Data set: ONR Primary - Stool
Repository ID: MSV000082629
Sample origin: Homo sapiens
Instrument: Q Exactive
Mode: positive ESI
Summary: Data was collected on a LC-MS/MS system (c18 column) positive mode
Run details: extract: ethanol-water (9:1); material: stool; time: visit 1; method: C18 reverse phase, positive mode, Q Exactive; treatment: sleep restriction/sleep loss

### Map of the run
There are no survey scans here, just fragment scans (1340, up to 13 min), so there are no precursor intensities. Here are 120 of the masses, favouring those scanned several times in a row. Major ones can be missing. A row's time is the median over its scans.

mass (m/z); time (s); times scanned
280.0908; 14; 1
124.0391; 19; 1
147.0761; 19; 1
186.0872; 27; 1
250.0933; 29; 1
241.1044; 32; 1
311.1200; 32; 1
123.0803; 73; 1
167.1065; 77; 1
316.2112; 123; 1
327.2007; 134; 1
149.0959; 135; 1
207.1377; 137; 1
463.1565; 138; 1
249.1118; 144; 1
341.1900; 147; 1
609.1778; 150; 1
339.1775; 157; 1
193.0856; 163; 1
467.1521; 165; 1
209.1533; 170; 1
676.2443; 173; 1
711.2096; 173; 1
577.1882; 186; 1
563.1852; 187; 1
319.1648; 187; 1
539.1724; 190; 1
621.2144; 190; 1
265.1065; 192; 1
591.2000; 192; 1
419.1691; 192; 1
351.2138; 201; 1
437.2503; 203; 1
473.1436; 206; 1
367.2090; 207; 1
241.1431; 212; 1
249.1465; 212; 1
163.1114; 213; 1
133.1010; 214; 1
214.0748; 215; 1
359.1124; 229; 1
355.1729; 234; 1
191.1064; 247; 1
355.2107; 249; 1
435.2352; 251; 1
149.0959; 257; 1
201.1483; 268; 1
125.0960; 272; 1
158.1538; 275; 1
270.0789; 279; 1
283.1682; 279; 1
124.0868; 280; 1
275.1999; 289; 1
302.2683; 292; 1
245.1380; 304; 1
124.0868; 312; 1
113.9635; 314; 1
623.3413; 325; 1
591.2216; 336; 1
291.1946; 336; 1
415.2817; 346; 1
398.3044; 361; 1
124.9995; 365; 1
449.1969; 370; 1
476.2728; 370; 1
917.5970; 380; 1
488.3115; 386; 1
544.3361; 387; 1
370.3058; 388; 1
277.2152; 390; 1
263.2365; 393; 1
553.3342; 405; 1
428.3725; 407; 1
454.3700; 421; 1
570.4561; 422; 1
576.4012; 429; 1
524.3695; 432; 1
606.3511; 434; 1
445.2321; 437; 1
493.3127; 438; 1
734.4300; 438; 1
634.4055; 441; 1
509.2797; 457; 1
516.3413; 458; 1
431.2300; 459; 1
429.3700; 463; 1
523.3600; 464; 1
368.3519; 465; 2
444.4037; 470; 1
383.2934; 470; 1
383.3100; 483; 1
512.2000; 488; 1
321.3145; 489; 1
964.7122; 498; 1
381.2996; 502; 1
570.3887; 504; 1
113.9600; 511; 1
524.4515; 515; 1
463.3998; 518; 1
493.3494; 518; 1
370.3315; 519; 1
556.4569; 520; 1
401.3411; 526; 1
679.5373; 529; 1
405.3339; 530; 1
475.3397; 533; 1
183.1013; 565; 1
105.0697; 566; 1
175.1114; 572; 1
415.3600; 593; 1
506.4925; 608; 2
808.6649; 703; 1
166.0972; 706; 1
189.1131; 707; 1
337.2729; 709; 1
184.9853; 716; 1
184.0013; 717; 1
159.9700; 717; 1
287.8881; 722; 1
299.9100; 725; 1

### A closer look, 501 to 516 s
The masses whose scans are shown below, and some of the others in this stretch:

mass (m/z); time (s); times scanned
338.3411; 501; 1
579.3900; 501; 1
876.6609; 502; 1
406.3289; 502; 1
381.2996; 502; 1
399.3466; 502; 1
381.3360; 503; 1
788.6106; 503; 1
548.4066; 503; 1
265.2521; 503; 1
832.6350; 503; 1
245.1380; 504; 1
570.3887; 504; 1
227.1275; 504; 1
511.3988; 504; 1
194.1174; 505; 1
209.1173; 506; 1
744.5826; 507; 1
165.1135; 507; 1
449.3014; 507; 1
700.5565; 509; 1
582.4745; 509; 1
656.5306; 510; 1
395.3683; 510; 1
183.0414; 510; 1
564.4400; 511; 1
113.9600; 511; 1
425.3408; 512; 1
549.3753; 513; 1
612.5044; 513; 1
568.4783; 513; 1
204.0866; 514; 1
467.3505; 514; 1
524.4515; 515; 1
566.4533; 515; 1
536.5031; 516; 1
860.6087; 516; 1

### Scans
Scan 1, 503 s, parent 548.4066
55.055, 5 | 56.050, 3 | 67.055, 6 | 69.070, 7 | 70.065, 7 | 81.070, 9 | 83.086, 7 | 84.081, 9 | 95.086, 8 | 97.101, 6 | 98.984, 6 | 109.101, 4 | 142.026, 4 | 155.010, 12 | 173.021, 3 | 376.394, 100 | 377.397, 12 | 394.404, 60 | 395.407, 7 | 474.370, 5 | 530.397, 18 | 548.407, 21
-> Tentatively the lipid LPE O-24:2 (C29H58NO6P, [M+H]+). Another ion of the same compound would help confirm this.
Assigned peaks: 548.407 precursor | 530.397 C29H57NO5P+ loss of H2O | 474.370 C26H53NO4P+ loss of C3H6O2 | 394.404 C26H52NO+ | 376.394 C26H50N+ | 155.010 C3H8O5P+ | 109.101 C8H13+ | 98.984 H4O4P+ | 97.101 C7H13+ | 95.086 C7H11+ | 84.081 C5H10N+ | 83.086 C6H11+ | 81.070 C6H9+ | 70.065 C4H8N+ | 69.070 C5H9+ | 67.055 C5H7+ | 55.055 C4H7+

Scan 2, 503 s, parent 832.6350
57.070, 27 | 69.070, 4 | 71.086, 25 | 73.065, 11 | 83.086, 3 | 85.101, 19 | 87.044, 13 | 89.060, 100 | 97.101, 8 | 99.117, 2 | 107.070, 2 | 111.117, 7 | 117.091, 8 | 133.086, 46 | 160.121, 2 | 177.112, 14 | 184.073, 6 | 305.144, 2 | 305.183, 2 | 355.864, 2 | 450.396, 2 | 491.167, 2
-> Tentatively CCCCCCCCCCCCCCCCOCCOCCOCCOCCOCCOCCOCCOCCOCCOCCOCCOCCOCCO or a related isomer (C42H86O14, [M+NH4]+). Class: Organooxygen compounds.
Assigned peaks: 177.112 C8H17O4+ | 133.086 C6H13O3+ | 117.091 C6H13O2+ | 111.117 C8H15+ | 97.101 C7H13+ | 89.060 C4H9O2+ | 87.044 C4H7O2+ | 85.101 C6H13+ | 73.065 C4H9O+ | 71.086 C5H11+ | 57.070 C4H9+

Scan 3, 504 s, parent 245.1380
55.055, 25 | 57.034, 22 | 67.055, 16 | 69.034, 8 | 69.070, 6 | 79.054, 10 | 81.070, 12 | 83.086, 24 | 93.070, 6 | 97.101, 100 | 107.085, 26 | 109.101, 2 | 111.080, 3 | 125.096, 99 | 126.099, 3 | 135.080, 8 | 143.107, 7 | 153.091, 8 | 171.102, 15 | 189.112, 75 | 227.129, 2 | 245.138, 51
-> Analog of Diethyl 2-methyl-3-oxosuccinate (CCOC(=O)C(=O)C(C)C(=O)OCC); mass difference +42.0470, +C3H6. 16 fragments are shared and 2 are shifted. Likely C12H20O5, observed as [M+H]+. The formula is firmer than the structure.
Assigned peaks: 245.138 precursor | 189.112 C9H17O4+ loss of C3H4O | 171.102 C9H15O3+ loss of C3H6O2 | 153.091 C9H13O2+ loss of C3H8O3 | 135.080 C9H11O+ | 125.096 C8H13O+ | 111.080 C7H11O+ | 109.101 C8H13+ | 107.085 C8H11+ | 97.101 C7H13+ | 93.070 C7H9+ | 83.086 C6H11+ | 81.070 C6H9+ | 79.054 C6H7+ | 69.070 C5H9+ | 69.034 C4H5O+ | 67.055 C5H7+ | 57.034 C3H5O+ | 55.055 C4H7+

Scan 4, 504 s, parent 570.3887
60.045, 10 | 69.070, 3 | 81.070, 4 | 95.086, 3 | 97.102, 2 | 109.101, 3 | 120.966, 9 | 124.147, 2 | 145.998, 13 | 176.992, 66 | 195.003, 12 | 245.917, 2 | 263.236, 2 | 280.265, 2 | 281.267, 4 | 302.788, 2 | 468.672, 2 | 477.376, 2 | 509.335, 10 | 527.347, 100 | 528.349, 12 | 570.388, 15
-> Elutes with scan 1, and the two masses fit one molecule, C29H58NO6P, as [M+H]+ there and [M+Na]+ here. Tentatively the lipid LPE O-24:2 (C29H58NO6P, [M+Na]+).
Assigned peaks: 570.388 precursor | 527.347 C27H53NaO6P+ loss of C2H5N | 509.335 C27H51NaO5P+ loss of C2H7NO | 195.003 C3H9NaO6P+ | 176.992 C3H7NaO5P+ | 145.998 C2H6NNaO3P+ | 60.045 C2H6NO+

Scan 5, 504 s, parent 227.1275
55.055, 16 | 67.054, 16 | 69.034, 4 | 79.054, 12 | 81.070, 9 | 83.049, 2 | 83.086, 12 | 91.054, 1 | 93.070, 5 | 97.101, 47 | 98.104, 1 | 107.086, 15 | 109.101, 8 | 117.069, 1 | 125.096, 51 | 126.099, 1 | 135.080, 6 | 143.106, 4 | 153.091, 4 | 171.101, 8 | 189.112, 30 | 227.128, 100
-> The ion is C12H19O4+.
Assigned peaks: 227.128 precursor | 189.112 C9H17O4+ loss of C3H2 | 171.101 C9H15O3+ loss of C3H4O | 153.091 C9H13O2+ loss of C3H6O2 | 143.106 C8H15O2+ loss of C4H4O2 | 135.080 C9H11O+ loss of C3H8O3 | 125.096 C8H13O+ | 109.101 C8H13+ | 107.086 C8H11+ | 97.101 C7H13+ | 93.070 C7H9+ | 83.086 C6H11+ | 81.070 C6H9+ | 79.054 C6H7+ | 69.034 C4H5O+ | 67.054 C5H7+ | 55.055 C4H7+

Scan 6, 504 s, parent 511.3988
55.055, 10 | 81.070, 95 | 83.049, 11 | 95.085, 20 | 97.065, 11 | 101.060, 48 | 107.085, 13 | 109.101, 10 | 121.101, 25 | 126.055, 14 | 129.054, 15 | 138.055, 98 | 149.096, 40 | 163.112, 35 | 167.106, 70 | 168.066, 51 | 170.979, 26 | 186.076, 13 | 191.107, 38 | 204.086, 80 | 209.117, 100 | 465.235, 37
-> Tentative composition C30H55O6+.
Assigned peaks: 209.117 C12H17O3+ | 191.107 C12H15O2+ | 167.106 C10H15O2+ | 163.112 C11H15O+ | 149.096 C10H13O+ | 129.054 C6H9O3+ | 121.101 C9H13+ | 109.101 C8H13+ | 107.085 C8H11+ | 101.060 C5H9O2+ | 97.065 C6H9O+ | 95.085 C7H11+ | 83.049 C5H7O+ | 81.070 C6H9+ | 55.055 C4H7+
Structure candidates for C30H54O6 [M+H]+, most likely first: 0.39 CCCCCCCCCCCC(=O)OC1COC2C(OC(=O)CCCCCCCCCCC)COC12 | 0.61 not listed

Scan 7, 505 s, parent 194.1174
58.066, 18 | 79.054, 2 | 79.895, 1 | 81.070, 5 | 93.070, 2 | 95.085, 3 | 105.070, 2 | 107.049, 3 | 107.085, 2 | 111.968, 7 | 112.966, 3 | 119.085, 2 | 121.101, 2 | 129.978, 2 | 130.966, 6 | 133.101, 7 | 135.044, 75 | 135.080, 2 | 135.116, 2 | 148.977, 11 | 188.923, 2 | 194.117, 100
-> The ion is C11H16NO2+.
Assigned peaks: 194.117 precursor | 135.044 C8H7O2+ loss of C3H9N | 133.101 C10H13+ loss of CH3NO2 | 95.085 C7H11+ loss of C4H5NO2 | 81.070 C6H9+ | 58.066 C3H8N+

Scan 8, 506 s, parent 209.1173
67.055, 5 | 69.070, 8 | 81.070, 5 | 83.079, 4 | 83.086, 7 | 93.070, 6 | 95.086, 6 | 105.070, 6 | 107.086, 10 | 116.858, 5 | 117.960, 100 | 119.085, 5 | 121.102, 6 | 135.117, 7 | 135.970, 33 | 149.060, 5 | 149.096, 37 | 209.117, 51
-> Tentative composition C12H17O3+. Another ion of the same compound would help confirm this. Much of the strong signal is not assigned to this ion.

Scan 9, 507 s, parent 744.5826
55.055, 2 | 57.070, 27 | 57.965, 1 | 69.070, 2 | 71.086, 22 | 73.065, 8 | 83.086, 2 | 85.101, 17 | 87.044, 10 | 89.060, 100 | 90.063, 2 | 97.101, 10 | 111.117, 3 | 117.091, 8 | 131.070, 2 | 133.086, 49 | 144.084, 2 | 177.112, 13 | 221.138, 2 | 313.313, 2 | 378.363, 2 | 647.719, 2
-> Likely formula C38H78O12 ([M+NH4]+, ion C38H82NO12+). Class: Organooxygen compounds.
Assigned peaks: 177.112 C8H17O4+ | 133.086 C6H13O3+ | 117.091 C6H13O2+ | 97.101 C7H13+ | 89.060 C4H9O2+ | 87.044 C4H7O2+ | 85.101 C6H13+ | 73.065 C4H9O+ | 71.086 C5H11+ | 57.070 C4H9+
Structure candidates for C38H78O12 [M+NH4]+, most likely first: 0.44 CCCCCCCCCCCCCCCCOCCOCCOCCOCCOCCOCCOCCOCCOCCOCCOCCO | 0.56 not listed

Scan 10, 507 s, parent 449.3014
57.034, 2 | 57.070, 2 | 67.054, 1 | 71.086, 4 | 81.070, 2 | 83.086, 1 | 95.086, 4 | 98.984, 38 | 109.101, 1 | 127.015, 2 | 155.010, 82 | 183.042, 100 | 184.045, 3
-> Tentative composition C23H46O6P+. A better scan would help confirm this.
Assigned peaks: 183.042 C5H12O5P+ | 155.010 C3H8O5P+ | 98.984 H4O4P+

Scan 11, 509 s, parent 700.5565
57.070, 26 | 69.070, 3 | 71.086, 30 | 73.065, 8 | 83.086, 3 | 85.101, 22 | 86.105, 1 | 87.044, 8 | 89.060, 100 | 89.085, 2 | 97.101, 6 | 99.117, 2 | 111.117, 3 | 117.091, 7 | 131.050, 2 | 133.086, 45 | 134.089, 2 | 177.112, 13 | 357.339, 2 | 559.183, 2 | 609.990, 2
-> Tentatively CCCCCCCCCCCCCCCCOCCOCCOCCOCCOCCOCCOCCOCCOCCOCCO or a related isomer (C36H74O11, [M+NH4]+). Class: Organooxygen compounds.
Assigned peaks: 177.112 C8H17O4+ | 133.086 C6H13O3+ | 117.091 C6H13O2+ | 97.101 C7H13+ | 89.060 C4H9O2+ | 87.044 C4H7O2+ | 85.101 C6H13+ | 73.065 C4H9O+ | 71.086 C5H11+ | 57.070 C4H9+

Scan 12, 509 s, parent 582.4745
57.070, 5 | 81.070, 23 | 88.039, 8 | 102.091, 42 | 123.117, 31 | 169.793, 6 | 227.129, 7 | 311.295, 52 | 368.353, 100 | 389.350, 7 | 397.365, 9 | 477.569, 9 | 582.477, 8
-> The ion is C34H64NO6+.
Assigned peaks: 582.477 precursor | 368.353 C23H46NO2+ | 311.295 C20H39O2+ | 123.117 C9H15+ | 102.091 C5H12NO+ | 88.039 C3H6NO2+ | 81.070 C6H9+ | 57.070 C4H9+

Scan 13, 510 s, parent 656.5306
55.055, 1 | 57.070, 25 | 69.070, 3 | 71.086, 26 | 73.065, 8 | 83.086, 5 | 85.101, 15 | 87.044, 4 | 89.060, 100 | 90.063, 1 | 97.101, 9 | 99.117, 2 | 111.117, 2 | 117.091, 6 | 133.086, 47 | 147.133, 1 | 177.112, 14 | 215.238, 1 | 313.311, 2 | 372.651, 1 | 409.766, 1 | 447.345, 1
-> Likely CCCCCCCCCCCCCCCCOCCOCCOCCOCCOCCOCCOCCOCCOCCO or a close isomer (C34H70O10, [M+NH4]+). Class: Organooxygen compounds.
Assigned peaks: 117.091 C6H13O2+ | 97.101 C7H13+ | 87.044 C4H7O2+ | 85.101 C6H13+ | 83.086 C6H11+ | 73.065 C4H9O+ | 71.086 C5H11+ | 57.070 C4H9+

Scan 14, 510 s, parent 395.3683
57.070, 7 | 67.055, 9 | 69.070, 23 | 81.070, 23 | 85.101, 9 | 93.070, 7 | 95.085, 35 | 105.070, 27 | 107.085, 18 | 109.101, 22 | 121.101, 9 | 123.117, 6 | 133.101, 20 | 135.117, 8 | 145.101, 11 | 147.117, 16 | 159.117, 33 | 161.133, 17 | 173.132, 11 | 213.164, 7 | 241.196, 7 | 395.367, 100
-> Likely formula C29H50O2 ([M+H-2H2O]+, ion C29H47+). Class: Steroids and steroid derivatives.
Assigned peaks: 395.367 precursor | 241.196 C18H25+ | 213.164 C16H21+ | 173.132 C13H17+ | 161.133 C12H17+ | 159.117 C12H15+ | 147.117 C11H15+ | 145.101 C11H13+ | 135.117 C10H15+ | 133.101 C10H13+ | 123.117 C9H15+ | 121.101 C9H13+ | 109.101 C8H13+ | 107.085 C8H11+ | 105.070 C8H9+ | 95.085 C7H11+ | 93.070 C7H9+ | 85.101 C6H13+ | 81.070 C6H9+ | 69.070 C5H9+ | 67.055 C5H7+ | 57.070 C4H9+

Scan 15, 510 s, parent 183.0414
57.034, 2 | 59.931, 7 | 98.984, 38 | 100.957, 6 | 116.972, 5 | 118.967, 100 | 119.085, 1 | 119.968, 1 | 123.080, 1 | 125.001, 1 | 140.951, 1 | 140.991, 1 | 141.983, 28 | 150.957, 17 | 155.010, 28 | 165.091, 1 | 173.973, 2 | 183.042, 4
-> Likely formula C5H11O5P ([M+H]+, ion C5H12O5P+). Much of the strong signal is not assigned to this ion.

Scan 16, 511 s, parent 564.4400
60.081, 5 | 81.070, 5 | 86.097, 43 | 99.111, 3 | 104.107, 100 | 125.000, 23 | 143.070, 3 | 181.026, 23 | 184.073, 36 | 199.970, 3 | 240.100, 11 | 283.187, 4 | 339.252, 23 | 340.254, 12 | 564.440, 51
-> Tentatively the lipid LPC O-22:1 (C30H62NO6P, [M+H]+).
Assigned peaks: 564.440 precursor | 240.100 C8H19NO5P+ | 184.073 C5H15NO4P+ | 181.026 C5H10O5P+ | 125.000 C2H6O4P+ | 104.107 C5H14NO+ | 86.097 C5H12N+ | 81.070 C6H9+ | 60.081 C3H10N+

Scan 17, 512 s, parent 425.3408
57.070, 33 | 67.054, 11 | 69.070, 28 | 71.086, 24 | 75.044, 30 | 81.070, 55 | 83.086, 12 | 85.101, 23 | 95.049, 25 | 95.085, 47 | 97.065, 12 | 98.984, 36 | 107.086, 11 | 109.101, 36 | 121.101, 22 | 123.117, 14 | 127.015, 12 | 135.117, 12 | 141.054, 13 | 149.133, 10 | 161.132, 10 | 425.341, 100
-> Tentative composition C29H45O2+.
Assigned peaks: 425.341 precursor | 161.132 C12H17+ | 149.133 C11H17+ | 135.117 C10H15+ | 123.117 C9H15+ | 121.101 C9H13+ | 109.101 C8H13+ | 107.086 C8H11+ | 97.065 C6H9O+ | 95.085 C7H11+ | 95.049 C6H7O+ | 85.101 C6H13+ | 83.086 C6H11+ | 81.070 C6H9+ | 75.044 C3H7O2+ | 71.086 C5H11+ | 69.070 C5H9+ | 67.054 C5H7+ | 57.070 C4H9+

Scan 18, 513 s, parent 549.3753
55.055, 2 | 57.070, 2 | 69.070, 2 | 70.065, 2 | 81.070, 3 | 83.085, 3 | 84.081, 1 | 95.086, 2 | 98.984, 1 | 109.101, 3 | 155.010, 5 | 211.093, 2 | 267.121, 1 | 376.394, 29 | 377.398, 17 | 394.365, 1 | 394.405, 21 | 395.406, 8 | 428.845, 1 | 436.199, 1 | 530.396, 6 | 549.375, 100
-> Small ions: 109.101 C8H13+, 95.086 C7H11+, 83.085 C6H11+, 81.070 C6H9+, 70.065 C4H8N+, 69.070 C5H9+, 57.070 C4H9+, 55.055 C4H7+. No confident formula. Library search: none.

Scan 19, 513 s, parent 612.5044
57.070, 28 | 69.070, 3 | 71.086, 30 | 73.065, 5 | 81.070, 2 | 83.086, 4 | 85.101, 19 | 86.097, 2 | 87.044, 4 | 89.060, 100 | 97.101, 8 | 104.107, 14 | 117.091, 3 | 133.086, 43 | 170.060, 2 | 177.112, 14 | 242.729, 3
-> Tentatively CCCCCCCCCCCCCCCCOCCOCCOCCOCCOCCOCCOCCOCCO or a related isomer (C32H66O9, [M+NH4]+). Class: Organooxygen compounds.
Assigned peaks: 97.101 C7H13+ | 85.101 C6H13+ | 83.086 C6H11+ | 73.065 C4H9O+ | 71.086 C5H11+ | 57.070 C4H9+

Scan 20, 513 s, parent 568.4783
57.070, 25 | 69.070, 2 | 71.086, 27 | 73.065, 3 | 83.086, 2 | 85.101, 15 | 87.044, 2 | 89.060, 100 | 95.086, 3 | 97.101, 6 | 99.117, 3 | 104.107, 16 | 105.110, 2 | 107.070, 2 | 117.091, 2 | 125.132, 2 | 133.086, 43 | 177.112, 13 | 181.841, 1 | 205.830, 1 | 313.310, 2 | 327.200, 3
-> Tentatively CCCCCCCCCCCCCCCCOCCOCCOCCOCCOCCOCCOCCO or a related isomer (C30H62O8, [M+NH4]+). Class: Organooxygen compounds.
Assigned peaks: 97.101 C7H13+ | 85.101 C6H13+ | 71.086 C5H11+ | 57.070 C4H9+

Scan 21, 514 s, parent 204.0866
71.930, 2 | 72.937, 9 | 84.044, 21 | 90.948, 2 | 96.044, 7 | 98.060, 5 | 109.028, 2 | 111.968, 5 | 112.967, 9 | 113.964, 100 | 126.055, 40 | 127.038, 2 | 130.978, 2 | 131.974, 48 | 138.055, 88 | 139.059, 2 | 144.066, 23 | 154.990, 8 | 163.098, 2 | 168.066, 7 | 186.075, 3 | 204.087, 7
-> The ion is C8H14NO5+. Class: Organooxygen compounds. Possibly formed in the source.
Assigned peaks: 204.087 precursor | 168.066 C8H10NO3+ loss of 2 H2O | 144.066 C6H10NO3+ loss of C2H4O2 | 138.055 C7H8NO2+ | 126.055 C6H8NO2+ loss of C2H6O3 | 98.060 C5H8NO+ | 96.044 C5H6NO+ | 84.044 C4H6NO+

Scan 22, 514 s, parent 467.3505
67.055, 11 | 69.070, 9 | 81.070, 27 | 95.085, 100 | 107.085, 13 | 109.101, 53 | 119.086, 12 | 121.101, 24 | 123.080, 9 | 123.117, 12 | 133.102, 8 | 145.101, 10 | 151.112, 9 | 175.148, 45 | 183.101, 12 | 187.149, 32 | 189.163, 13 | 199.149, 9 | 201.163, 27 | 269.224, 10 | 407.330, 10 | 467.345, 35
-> The ion is C31H47O3+. Class: Prenol lipids.
Assigned peaks: 407.330 C29H43O+ loss of C2H4O2 | 201.163 C15H21+ | 189.163 C14H21+ | 187.149 C14H19+ | 183.101 C10H15O3+ | 175.148 C13H19+ | 151.112 C10H15O+ | 145.101 C11H13+ | 133.102 C10H13+ | 123.117 C9H15+ | 123.080 C8H11O+ | 121.101 C9H13+ | 119.086 C9H11+ | 109.101 C8H13+ | 107.085 C8H11+ | 95.085 C7H11+ | 81.070 C6H9+ | 69.070 C5H9+ | 67.055 C5H7+

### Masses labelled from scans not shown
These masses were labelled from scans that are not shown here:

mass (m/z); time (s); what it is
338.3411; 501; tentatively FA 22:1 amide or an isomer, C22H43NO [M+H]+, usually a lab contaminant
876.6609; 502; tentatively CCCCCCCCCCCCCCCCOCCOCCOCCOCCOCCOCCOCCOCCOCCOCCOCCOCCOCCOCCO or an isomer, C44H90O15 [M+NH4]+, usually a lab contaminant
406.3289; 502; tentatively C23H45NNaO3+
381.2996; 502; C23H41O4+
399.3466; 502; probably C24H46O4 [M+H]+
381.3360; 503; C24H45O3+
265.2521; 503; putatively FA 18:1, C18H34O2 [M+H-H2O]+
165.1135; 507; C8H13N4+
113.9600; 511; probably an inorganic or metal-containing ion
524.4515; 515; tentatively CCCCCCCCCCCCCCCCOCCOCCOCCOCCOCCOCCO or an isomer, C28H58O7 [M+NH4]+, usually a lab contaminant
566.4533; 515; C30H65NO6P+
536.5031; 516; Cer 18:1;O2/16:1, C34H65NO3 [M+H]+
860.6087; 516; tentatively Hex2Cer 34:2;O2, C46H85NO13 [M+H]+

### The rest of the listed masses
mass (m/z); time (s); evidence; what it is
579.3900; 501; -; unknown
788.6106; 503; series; probably an ethoxylated polymer, in a series with steps of C2H4O
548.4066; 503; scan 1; tentatively LPE O-24:2, C29H58NO6P [M+H]+
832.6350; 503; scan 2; tentatively CCCCCCCCCCCCCCCCOCCOCCOCCOCCOCCOCCOCCOCCOCCOCCOCCOCCOCCO or an isomer, C42H86O14 [M+NH4]+, usually a lab contaminant
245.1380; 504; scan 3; probably C12H20O5 [M+H]+
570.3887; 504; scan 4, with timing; probably [M+Na]+ of the molecule that gives 548.4066 (tentatively LPE O-24:2)
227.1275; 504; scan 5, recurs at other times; C12H19O4+ (perhaps background, or a peak's tail)
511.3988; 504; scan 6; tentatively C30H55O6+
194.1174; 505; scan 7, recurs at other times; C11H16NO2+ (perhaps background, or a peak's tail)
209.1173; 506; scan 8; tentatively C12H17O3+ (the spectrum may be mixed)
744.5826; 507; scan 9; probably C38H78O12 [M+NH4]+, in a PEG-type series, so probably a contaminant
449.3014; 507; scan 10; tentatively C23H46O6P+
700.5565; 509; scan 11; tentatively CCCCCCCCCCCCCCCCOCCOCCOCCOCCOCCOCCOCCOCCOCCOCCO or an isomer, C36H74O11 [M+NH4]+, usually a lab contaminant
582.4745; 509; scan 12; C34H64NO6+
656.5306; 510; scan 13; likely CCCCCCCCCCCCCCCCOCCOCCOCCOCCOCCOCCOCCOCCOCCO or an isomer, C34H70O10 [M+NH4]+, usually a lab contaminant
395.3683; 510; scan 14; probably C29H50O2 [M+H-2H2O]+
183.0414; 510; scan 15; probably C5H11O5P [M+H]+ (the spectrum may be mixed)
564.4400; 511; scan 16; tentatively LPC O-22:1, C30H62NO6P [M+H]+
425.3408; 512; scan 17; tentatively C29H45O2+
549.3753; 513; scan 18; unknown
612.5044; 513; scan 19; tentatively CCCCCCCCCCCCCCCCOCCOCCOCCOCCOCCOCCOCCOCCO or an isomer, C32H66O9 [M+NH4]+, usually a lab contaminant
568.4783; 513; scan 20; tentatively CCCCCCCCCCCCCCCCOCCOCCOCCOCCOCCOCCOCCO or an isomer, C30H62O8 [M+NH4]+, usually a lab contaminant
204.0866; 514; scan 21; C8H14NO5+
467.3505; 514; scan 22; C31H47O3+

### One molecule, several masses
- At 503 s, 2 masses probably come from one molecule, tentatively LPE O-24:2 (C29H58NO6P): 548.4066 [M+H]+ and 570.3887 [M+Na]+.